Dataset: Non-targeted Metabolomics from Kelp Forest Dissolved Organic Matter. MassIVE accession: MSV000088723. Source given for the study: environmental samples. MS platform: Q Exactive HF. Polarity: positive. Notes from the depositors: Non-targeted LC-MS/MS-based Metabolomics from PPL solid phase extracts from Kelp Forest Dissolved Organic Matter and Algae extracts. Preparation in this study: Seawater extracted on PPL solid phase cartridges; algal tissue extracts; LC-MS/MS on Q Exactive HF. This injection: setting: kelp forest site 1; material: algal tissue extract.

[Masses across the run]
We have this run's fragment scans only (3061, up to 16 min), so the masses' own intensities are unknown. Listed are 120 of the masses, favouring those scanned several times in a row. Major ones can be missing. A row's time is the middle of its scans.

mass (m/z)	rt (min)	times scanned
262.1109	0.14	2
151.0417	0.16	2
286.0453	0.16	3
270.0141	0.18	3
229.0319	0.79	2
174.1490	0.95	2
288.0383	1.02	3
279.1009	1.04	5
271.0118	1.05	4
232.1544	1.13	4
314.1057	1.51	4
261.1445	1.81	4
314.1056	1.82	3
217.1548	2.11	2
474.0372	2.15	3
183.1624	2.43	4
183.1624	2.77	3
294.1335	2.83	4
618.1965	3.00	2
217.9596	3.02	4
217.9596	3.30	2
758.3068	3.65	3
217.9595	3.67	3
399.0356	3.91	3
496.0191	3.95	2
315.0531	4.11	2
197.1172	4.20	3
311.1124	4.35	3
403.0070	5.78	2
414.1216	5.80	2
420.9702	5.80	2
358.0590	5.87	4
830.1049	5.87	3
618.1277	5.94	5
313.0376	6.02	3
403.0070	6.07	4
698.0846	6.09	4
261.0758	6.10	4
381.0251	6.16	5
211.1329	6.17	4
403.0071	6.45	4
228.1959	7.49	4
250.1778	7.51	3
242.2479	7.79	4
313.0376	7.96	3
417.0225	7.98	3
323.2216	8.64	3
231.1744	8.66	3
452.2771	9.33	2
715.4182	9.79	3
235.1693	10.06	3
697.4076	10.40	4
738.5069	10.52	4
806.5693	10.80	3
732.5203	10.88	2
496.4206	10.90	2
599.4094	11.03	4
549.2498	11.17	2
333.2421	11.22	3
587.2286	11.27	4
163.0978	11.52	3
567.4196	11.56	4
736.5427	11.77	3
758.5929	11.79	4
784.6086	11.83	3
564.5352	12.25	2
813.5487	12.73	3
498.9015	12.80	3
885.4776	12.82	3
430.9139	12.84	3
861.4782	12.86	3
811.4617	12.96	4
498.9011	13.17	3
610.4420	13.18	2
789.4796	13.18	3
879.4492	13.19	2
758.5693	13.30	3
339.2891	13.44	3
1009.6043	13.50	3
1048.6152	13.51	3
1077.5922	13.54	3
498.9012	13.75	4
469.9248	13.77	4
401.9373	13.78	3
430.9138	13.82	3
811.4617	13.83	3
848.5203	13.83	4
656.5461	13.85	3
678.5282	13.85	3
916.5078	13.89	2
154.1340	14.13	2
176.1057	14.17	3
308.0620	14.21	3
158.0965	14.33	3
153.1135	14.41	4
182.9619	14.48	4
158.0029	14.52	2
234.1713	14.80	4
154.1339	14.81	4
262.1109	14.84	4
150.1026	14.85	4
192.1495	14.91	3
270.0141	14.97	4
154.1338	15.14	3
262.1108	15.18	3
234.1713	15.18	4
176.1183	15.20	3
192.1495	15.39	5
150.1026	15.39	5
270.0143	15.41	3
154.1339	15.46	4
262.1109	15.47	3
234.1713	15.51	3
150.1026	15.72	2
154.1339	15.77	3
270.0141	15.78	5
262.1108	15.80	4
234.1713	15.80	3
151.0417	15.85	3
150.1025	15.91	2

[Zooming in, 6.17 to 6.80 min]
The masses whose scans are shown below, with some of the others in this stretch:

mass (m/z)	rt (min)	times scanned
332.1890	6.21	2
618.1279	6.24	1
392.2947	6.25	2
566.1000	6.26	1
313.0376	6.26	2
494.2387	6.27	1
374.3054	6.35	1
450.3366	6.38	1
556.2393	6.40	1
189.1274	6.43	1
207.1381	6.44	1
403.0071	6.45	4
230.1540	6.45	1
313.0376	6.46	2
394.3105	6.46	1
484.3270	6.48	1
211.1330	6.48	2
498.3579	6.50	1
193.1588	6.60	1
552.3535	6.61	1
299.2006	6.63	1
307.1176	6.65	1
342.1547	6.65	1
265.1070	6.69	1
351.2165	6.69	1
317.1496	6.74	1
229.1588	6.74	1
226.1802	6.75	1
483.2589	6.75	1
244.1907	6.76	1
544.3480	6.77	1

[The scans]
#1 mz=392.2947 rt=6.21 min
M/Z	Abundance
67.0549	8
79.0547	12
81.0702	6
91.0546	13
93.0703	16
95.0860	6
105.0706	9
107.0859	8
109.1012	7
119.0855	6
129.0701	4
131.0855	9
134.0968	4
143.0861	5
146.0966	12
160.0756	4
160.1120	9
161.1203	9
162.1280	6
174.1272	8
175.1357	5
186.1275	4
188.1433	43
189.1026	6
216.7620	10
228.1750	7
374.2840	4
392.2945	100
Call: Ion formula C27H38NO+; adduct and structure open.
Peak assignments:
- 67.0549: C5H7+
- 79.0547: C6H7+
- 81.0702: C6H9+
- 91.0546: C7H7+
- 93.0703: C7H9+
- 95.0860: C7H11+
- 105.0706: C8H9+
- 107.0859: C8H11+
- 109.1012: C8H13+
- 119.0855: C9H11+
- 129.0701: C10H9+
- 131.0855: C10H11+
- 134.0968: C9H12N+
- 143.0861: C11H11+
- 146.0966: C10H12N+
- 160.0756: C10H10NO+
- 160.1120: C11H14N+
- 161.1203: C11H15N+•
- 162.1280: C11H16N+
- 174.1272: C12H16N+
- 175.1357: C12H17N+•
- 186.1275: C13H16N+
- 188.1433: C13H18N+
- 228.1750: C16H22N+
- 392.2945: C27H38NO+ precursor

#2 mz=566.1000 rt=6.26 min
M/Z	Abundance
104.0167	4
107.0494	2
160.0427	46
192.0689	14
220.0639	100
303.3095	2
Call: Candidate ion formulas, none certain: C28H19F3N3O5S+, score 0.48. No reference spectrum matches.

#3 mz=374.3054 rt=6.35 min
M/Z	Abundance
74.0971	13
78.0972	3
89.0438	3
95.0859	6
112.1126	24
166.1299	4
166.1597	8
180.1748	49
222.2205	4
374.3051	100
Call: Best ion formula, uncertain: C24H40NO2+.
Peak assignments:
- 74.0971: C4H12N+
- 95.0859: C7H11+
- 112.1126: C7H14N+
- 166.1597: C11H20N+
- 180.1748: C12H22N+
- 374.3051: C24H40NO2+ precursor

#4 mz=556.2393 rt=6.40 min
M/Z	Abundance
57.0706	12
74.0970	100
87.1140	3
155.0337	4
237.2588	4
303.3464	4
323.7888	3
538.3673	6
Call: By mass alone: 74.0970 C4H12N+. Candidate ion formulas, none certain: C26H38NO12+, score 0.36. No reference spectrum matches.

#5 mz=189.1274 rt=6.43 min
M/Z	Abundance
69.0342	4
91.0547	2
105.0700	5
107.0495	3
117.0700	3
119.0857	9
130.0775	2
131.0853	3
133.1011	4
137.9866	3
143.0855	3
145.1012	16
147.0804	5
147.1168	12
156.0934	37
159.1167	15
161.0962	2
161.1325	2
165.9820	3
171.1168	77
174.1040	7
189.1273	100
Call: Ion formula C13H17O+; adduct and structure open.
Peak assignments:
- 69.0342: C4H5O+
- 105.0700: C8H9+
- 119.0857: C9H11+
- 133.1011: C10H13+
- 143.0855: C11H11+
- 145.1012: C11H13+
- 147.0804: C10H11O+
- 147.1168: C11H15+
- 156.0934: C12H12+•
- 159.1167: C12H15+
- 171.1168: C13H15+
- 189.1273: C13H17O+ precursor

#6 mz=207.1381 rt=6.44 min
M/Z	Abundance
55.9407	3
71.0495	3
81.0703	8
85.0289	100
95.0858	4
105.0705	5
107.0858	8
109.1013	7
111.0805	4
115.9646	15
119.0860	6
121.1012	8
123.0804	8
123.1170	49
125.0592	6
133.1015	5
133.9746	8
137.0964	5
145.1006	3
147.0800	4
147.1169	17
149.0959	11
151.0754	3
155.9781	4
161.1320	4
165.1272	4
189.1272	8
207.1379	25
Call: Ion formula C13H19O2+; adduct and structure open.
Peak assignments:
- 81.0703: C6H9+
- 85.0289: C4H5O2+
- 95.0858: C7H11+
- 105.0705: C8H9+
- 107.0858: C8H11+
- 109.1013: C8H13+
- 119.0860: C9H11+
- 121.1012: C9H13+
- 123.0804: C8H11O+
- 123.1170: C9H15+
- 125.0592: C7H9O2+
- 133.1015: C10H13+
- 137.0964: C9H13O+
- 147.0800: C10H11O+
- 147.1169: C11H15+
- 149.0959: C10H13O+
- 161.1320: C12H17+
- 189.1272: C13H17O+
- 207.1379: C13H19O2+ precursor

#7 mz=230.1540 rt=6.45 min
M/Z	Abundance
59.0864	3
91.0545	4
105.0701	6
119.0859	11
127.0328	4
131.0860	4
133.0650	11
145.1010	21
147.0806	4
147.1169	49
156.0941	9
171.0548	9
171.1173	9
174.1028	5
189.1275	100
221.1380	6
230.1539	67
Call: Ion formula C15H20NO+; adduct and structure open.
Peak assignments:
- 105.0701: C8H9+
- 119.0859: C9H11+
- 133.0650: C9H9O+
- 145.1010: C11H13+
- 147.0806: C10H11O+
- 147.1169: C11H15+
- 171.1173: C13H15+
- 189.1275: C13H17O+
- 230.1539: C15H20NO+ precursor

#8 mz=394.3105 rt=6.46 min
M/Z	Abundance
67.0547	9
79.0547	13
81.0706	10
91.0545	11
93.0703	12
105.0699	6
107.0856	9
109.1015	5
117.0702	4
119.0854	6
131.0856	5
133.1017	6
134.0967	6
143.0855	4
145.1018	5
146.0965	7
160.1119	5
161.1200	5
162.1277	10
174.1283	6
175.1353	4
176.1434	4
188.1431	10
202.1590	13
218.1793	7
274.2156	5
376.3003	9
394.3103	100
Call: Ion formula C27H40NO+; adduct and structure open.
Peak assignments:
- 67.0547: C5H7+
- 79.0547: C6H7+
- 81.0706: C6H9+
- 91.0545: C7H7+
- 93.0703: C7H9+
- 105.0699: C8H9+
- 107.0856: C8H11+
- 109.1015: C8H13+
- 117.0702: C9H9+
- 119.0854: C9H11+
- 131.0856: C10H11+
- 133.1017: C10H13+
- 134.0967: C9H12N+
- 143.0855: C11H11+
- 145.1018: C11H13+
- 146.0965: C10H12N+
- 160.1119: C11H14N+
- 161.1200: C11H15N+•
- 162.1277: C11H16N+
- 174.1283: C12H16N+
- 175.1353: C12H17N+•
- 176.1434: C12H18N+
- 188.1431: C13H18N+
- 202.1590: C14H20N+
- 376.3003: C27H38N+
- 394.3103: C27H40NO+ precursor

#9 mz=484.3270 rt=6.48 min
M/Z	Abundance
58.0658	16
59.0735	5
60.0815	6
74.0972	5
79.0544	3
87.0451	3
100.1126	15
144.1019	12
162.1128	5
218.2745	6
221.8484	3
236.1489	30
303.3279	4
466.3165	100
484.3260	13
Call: Best ion formula, uncertain: C26H46NO7+.
Peak assignments:
- 58.0658: C3H8N+
- 60.0815: C3H10N+
- 74.0972: C4H12N+
- 100.1126: C6H14N+
- 144.1019: C7H14NO2+
- 162.1128: C7H16NO3+
- 466.3165: C26H44NO6+
- 484.3260: C26H46NO7+ precursor

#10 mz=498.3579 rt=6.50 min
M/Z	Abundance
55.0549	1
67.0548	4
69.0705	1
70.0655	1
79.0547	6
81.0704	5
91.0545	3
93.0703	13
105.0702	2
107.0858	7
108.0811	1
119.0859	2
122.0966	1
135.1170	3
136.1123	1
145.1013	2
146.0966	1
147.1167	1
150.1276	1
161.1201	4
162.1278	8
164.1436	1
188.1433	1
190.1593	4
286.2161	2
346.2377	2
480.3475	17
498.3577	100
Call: Ion formula C31H48NO4+; adduct and structure open.
Peak assignments:
- 55.0549: C4H7+
- 67.0548: C5H7+
- 69.0705: C5H9+
- 70.0655: C4H8N+
- 79.0547: C6H7+
- 81.0704: C6H9+
- 91.0545: C7H7+
- 93.0703: C7H9+
- 105.0702: C8H9+
- 107.0858: C8H11+
- 108.0811: C7H10N+
- 119.0859: C9H11+
- 122.0966: C8H12N+
- 135.1170: C10H15+
- 136.1123: C9H14N+
- 145.1013: C11H13+
- 146.0966: C10H12N+
- 147.1167: C11H15+
- 150.1276: C10H16N+
- 161.1201: C11H15N+•
- 162.1278: C11H16N+
- 164.1436: C11H18N+
- 188.1433: C13H18N+
- 190.1593: C13H20N+
- 346.2377: C21H32NO3+
- 480.3475: C31H46NO3+
- 498.3577: C31H48NO4+ precursor

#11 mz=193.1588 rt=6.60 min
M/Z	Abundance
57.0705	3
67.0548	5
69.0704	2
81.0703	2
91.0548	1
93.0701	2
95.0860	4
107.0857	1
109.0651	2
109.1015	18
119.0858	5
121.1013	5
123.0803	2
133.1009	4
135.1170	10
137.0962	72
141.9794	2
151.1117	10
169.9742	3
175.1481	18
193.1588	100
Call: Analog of Cashmeran (CC1C(C)(C)C2=C(C(=O)CCC2)C1(C)C); mass difference -14.0157, -CH2. Formula C13H20O, [M+H]+. Likely change: one CH2 fewer (demethylated form or lower homolog). The formula is firmer than the structure.
Peak assignments:
- 67.0548: C5H7+
- 69.0704: C5H9+
- 81.0703: C6H9+
- 91.0548: C7H7+
- 93.0701: C7H9+
- 95.0860: C7H11+
- 107.0857: C8H11+
- 109.0651: C7H9O+
- 109.1015: C8H13+
- 119.0858: C9H11+
- 121.1013: C9H13+
- 123.0803: C8H11O+
- 133.1009: C10H13+
- 135.1170: C10H15+
- 137.0962: C9H13O+
- 151.1117: C10H15O+
- 175.1481: C13H19+
- 193.1588: C13H21O+ precursor

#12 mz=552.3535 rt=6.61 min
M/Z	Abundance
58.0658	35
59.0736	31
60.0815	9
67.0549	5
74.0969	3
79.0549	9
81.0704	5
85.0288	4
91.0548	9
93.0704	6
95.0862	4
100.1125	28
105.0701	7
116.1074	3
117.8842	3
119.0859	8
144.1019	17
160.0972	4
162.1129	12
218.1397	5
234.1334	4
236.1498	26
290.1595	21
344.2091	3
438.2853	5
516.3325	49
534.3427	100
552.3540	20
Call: Ion formula C30H50NO8+; adduct and structure open.
Peak assignments:
- 58.0658: C3H8N+
- 60.0815: C3H10N+
- 67.0549: C5H7+
- 79.0549: C6H7+
- 81.0704: C6H9+
- 91.0548: C7H7+
- 93.0704: C7H9+
- 95.0862: C7H11+
- 100.1125: C6H14N+
- 105.0701: C8H9+
- 119.0859: C9H11+
- 144.1019: C7H14NO2+
- 160.0972: C7H14NO3+
- 162.1129: C7H16NO3+
- 218.1397: C10H20NO4+
- 234.1334: C10H20NO5+
- 236.1498: C10H22NO5+
- 438.2853: C24H40NO6+
- 516.3325: C30H46NO6+
- 534.3427: C30H48NO7+
- 552.3540: C30H50NO8+ precursor

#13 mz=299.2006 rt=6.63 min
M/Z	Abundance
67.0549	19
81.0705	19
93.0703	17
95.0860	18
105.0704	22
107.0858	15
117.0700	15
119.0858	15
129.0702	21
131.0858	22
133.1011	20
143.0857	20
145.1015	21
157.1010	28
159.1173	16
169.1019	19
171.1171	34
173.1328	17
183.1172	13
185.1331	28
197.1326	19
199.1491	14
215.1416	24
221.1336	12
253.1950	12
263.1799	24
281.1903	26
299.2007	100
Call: Ion formula C20H27O2+; adduct and structure open.
Peak assignments:
- 67.0549: C5H7+
- 81.0705: C6H9+
- 93.0703: C7H9+
- 95.0860: C7H11+
- 105.0704: C8H9+
- 107.0858: C8H11+
- 117.0700: C9H9+
- 119.0858: C9H11+
- 129.0702: C10H9+
- 131.0858: C10H11+
- 133.1011: C10H13+
- 143.0857: C11H11+
- 145.1015: C11H13+
- 157.1010: C12H13+
- 159.1173: C12H15+
- 169.1019: C13H13+
- 171.1171: C13H15+
- 173.1328: C13H17+
- 183.1172: C14H15+
- 185.1331: C14H17+
- 197.1326: C15H17+
- 199.1491: C15H19+
- 221.1336: C17H17+
- 253.1950: C19H25+
- 263.1799: C20H23+
- 281.1903: C20H25O+
- 299.2007: C20H27O2+ precursor

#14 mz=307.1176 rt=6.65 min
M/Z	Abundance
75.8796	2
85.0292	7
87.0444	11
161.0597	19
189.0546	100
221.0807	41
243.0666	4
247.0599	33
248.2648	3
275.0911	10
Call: Likely formula C16H18O6 ([M+H]+, ion C16H19O6+).
Peak assignments:
- 85.0292: C4H5O2+
- 87.0444: C4H7O2+
- 161.0597: C10H9O2+
- 189.0546: C11H9O3+
- 221.0807: C12H13O4+
- 247.0599: C13H11O5+

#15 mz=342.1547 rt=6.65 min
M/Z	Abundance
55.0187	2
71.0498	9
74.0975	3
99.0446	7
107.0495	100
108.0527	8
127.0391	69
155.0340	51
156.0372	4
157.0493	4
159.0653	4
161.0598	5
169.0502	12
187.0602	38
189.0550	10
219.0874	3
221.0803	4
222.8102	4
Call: Likely formula C16H20O7 ([M+NH4]+, ion C16H24NO7+).
Peak assignments:
- 71.0498: C4H7O+
- 99.0446: C5H7O2+
- 107.0495: C7H7O+
- 127.0391: C6H7O3+
- 155.0340: C7H7O4+
- 157.0493: C7H9O4+
- 159.0653: C7H11O4+
- 161.0598: C10H9O2+
- 169.0502: C8H9O4+
- 187.0602: C8H11O5+

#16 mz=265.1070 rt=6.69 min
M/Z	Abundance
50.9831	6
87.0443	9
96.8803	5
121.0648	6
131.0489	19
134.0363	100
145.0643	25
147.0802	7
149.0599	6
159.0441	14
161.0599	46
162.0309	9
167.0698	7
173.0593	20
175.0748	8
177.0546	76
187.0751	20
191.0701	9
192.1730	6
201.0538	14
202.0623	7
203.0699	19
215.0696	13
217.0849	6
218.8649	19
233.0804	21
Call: Ion formula C14H17O5+; adduct and structure open.
Peak assignments:
- 87.0443: C4H7O2+
- 121.0648: C8H9O+
- 131.0489: C9H7O+
- 134.0363: C8H6O2+•
- 145.0643: C10H9O+
- 147.0802: C10H11O+
- 149.0599: C9H9O2+
- 159.0441: C10H7O2+
- 161.0599: C10H9O2+
- 167.0698: C9H11O3+
- 173.0593: C11H9O2+
- 177.0546: C10H9O3+
- 187.0751: C12H11O2+
- 191.0701: C11H11O3+
- 203.0699: C12H11O3+
Candidates, with the chance of each:
- COC(=O)C=Cc1ccc(OCC2CO2)c(OC)c1 as [M+H]+: 0.06
- COC(=O)C=Cc1ccc(OCC(O)CO)c(OC)c1 as [M+H-H2O]+: 0.04
- something else: 0.90

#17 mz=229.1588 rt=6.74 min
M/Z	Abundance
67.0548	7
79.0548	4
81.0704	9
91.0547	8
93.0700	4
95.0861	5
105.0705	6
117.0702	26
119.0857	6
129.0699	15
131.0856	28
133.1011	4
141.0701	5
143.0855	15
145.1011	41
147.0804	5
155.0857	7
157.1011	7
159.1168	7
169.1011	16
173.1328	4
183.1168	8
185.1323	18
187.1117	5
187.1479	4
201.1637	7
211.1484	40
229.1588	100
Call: Ion formula C16H21O+; adduct and structure open.
Peak assignments:
- 67.0548: C5H7+
- 79.0548: C6H7+
- 81.0704: C6H9+
- 91.0547: C7H7+
- 93.0700: C7H9+
- 95.0861: C7H11+
- 105.0705: C8H9+
- 117.0702: C9H9+
- 119.0857: C9H11+
- 129.0699: C10H9+
- 131.0856: C10H11+
- 133.1011: C10H13+
- 141.0701: C11H9+
- 143.0855: C11H11+
- 145.1011: C11H13+
- 147.0804: C10H11O+
- 155.0857: C12H11+
- 157.1011: C12H13+
- 159.1168: C12H15+
- 169.1011: C13H13+
- 173.1328: C13H17+
- 183.1168: C14H15+
- 185.1323: C14H17+
- 187.1117: C13H15O+
- 187.1479: C14H19+
- 201.1637: C15H21+
- 211.1484: C16H19+
- 229.1588: C16H21O+ precursor

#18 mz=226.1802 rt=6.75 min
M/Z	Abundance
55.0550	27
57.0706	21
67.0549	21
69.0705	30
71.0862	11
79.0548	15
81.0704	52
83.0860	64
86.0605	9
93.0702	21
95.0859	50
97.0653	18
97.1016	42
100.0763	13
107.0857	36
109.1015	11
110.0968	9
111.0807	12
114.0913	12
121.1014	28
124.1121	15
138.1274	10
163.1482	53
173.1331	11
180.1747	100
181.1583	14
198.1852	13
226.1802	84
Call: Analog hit: FA 13:1;O2 | [M+H-H2O]+ | delta -0.9840 | +HN -O. Ion formula C13H24NO2+. Most simply O replaced by NH (such as acid to amide), position undetermined. The link is tentative.
Peak assignments:
- 55.0550: C4H7+
- 57.0706: C4H9+
- 67.0549: C5H7+
- 69.0705: C5H9+
- 71.0862: C5H11+
- 79.0548: C6H7+
- 81.0704: C6H9+
- 83.0860: C6H11+
- 93.0702: C7H9+
- 95.0859: C7H11+
- 97.0653: C6H9O+
- 97.1016: C7H13+
- 100.0763: C5H10NO+
- 107.0857: C8H11+
- 109.1015: C8H13+
- 110.0968: C7H12N+
- 111.0807: C7H11O+
- 114.0913: C6H12NO+
- 121.1014: C9H13+
- 124.1121: C8H14N+
- 138.1274: C9H16N+
- 163.1482: C12H19+
- 180.1747: C12H22N+
- 181.1583: C12H21O+
- 226.1802: C13H24NO2+ precursor

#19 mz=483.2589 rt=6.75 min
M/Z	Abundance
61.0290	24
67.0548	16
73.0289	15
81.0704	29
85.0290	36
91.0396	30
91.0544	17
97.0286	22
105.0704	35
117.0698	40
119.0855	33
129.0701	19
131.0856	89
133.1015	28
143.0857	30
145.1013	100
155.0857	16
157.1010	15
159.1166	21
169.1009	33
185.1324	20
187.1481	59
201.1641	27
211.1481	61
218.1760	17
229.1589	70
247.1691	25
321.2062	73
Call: Ion formula C25H39O9+; adduct and structure open.
Peak assignments:
- 61.0290: C2H5O2+
- 67.0548: C5H7+
- 73.0289: C3H5O2+
- 81.0704: C6H9+
- 85.0290: C4H5O2+
- 91.0396: C3H7O3+
- 91.0544: C7H7+
- 97.0286: C5H5O2+
- 105.0704: C8H9+
- 117.0698: C9H9+
- 119.0855: C9H11+
- 129.0701: C10H9+
- 131.0856: C10H11+
- 133.1015: C10H13+
- 143.0857: C11H11+
- 145.1013: C11H13+
- 155.0857: C12H11+
- 157.1010: C12H13+
- 159.1166: C12H15+
- 169.1009: C13H13+
- 185.1324: C14H17+
- 187.1481: C14H19+
- 201.1641: C15H21+
- 211.1481: C16H19+
- 229.1589: C16H21O+
- 247.1691: C16H23O2+
- 321.2062: C19H29O4+

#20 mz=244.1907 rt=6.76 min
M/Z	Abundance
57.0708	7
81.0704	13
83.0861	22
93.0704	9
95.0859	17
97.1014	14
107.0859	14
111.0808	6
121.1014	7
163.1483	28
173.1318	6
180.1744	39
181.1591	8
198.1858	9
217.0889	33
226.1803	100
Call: Likely formula C13H25NO3 ([M+H]+, ion C13H26NO3+). Likely class: Fatty Acyls.
Peak assignments:
- 57.0708: C4H9+
- 81.0704: C6H9+
- 83.0861: C6H11+
- 93.0704: C7H9+
- 95.0859: C7H11+
- 97.1014: C7H13+
- 107.0859: C8H11+
- 111.0808: C7H11O+
- 121.1014: C9H13+
- 163.1483: C12H19+
- 180.1744: C12H22N+
- 181.1591: C12H21O+
- 198.1858: C12H24NO+
- 226.1803: C13H24NO2+
Candidates for C13H25NO3 [M+H]+, with the chance of each:
- 13-amino-13-oxotridecanoic acid, NC(=O)CCCCCCCCCCCC(=O)O (in silico): 0.21
- something else: 0.79

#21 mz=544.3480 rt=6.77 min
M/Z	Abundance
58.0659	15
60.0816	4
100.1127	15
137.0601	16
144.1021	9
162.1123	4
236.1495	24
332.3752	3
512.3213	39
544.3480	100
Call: By mass alone: 144.1021 C7H14NO2+, 137.0601 C8H9O2+, 100.1127 C6H14N+. No formula scored well. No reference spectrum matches.

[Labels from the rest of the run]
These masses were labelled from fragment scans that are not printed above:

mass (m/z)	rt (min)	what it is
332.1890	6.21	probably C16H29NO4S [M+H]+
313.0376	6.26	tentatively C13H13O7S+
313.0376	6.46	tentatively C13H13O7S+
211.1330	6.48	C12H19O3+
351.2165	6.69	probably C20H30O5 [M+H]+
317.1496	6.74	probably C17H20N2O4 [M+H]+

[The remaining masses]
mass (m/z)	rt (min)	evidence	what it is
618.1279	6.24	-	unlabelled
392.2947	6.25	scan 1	C27H38NO+
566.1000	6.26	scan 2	unlabelled
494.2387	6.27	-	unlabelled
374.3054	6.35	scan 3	tentatively C24H40NO2+
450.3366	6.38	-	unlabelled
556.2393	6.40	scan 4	unlabelled
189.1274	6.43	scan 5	C13H17O+
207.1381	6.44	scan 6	C13H19O2+
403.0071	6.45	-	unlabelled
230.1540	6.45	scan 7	C15H20NO+
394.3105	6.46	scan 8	C27H40NO+
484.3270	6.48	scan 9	tentatively C26H46NO7+
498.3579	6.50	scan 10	C31H48NO4+
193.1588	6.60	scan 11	probably C13H20O [M+H]+
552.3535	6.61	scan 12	C30H50NO8+
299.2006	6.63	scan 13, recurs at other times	C20H27O2+ (perhaps background, or a peak's tail)
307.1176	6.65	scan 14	probably C16H18O6 [M+H]+
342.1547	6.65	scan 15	probably C16H20O7 [M+NH4]+
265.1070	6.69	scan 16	C14H17O5+
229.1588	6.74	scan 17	C16H21O+
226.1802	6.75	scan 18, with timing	probably [M+H-H2O]+ of the molecule that gives 244.1907 (C13H25NO3)
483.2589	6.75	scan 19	C25H39O9+
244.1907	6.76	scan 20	probably C13H25NO3 [M+H]+
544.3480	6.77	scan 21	unlabelled

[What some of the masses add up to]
- At 6.76 min, 2 masses probably come from one molecule, C13H25NO3: 244.1907 [M+H]+ and 226.1802 [M+H-H2O]+.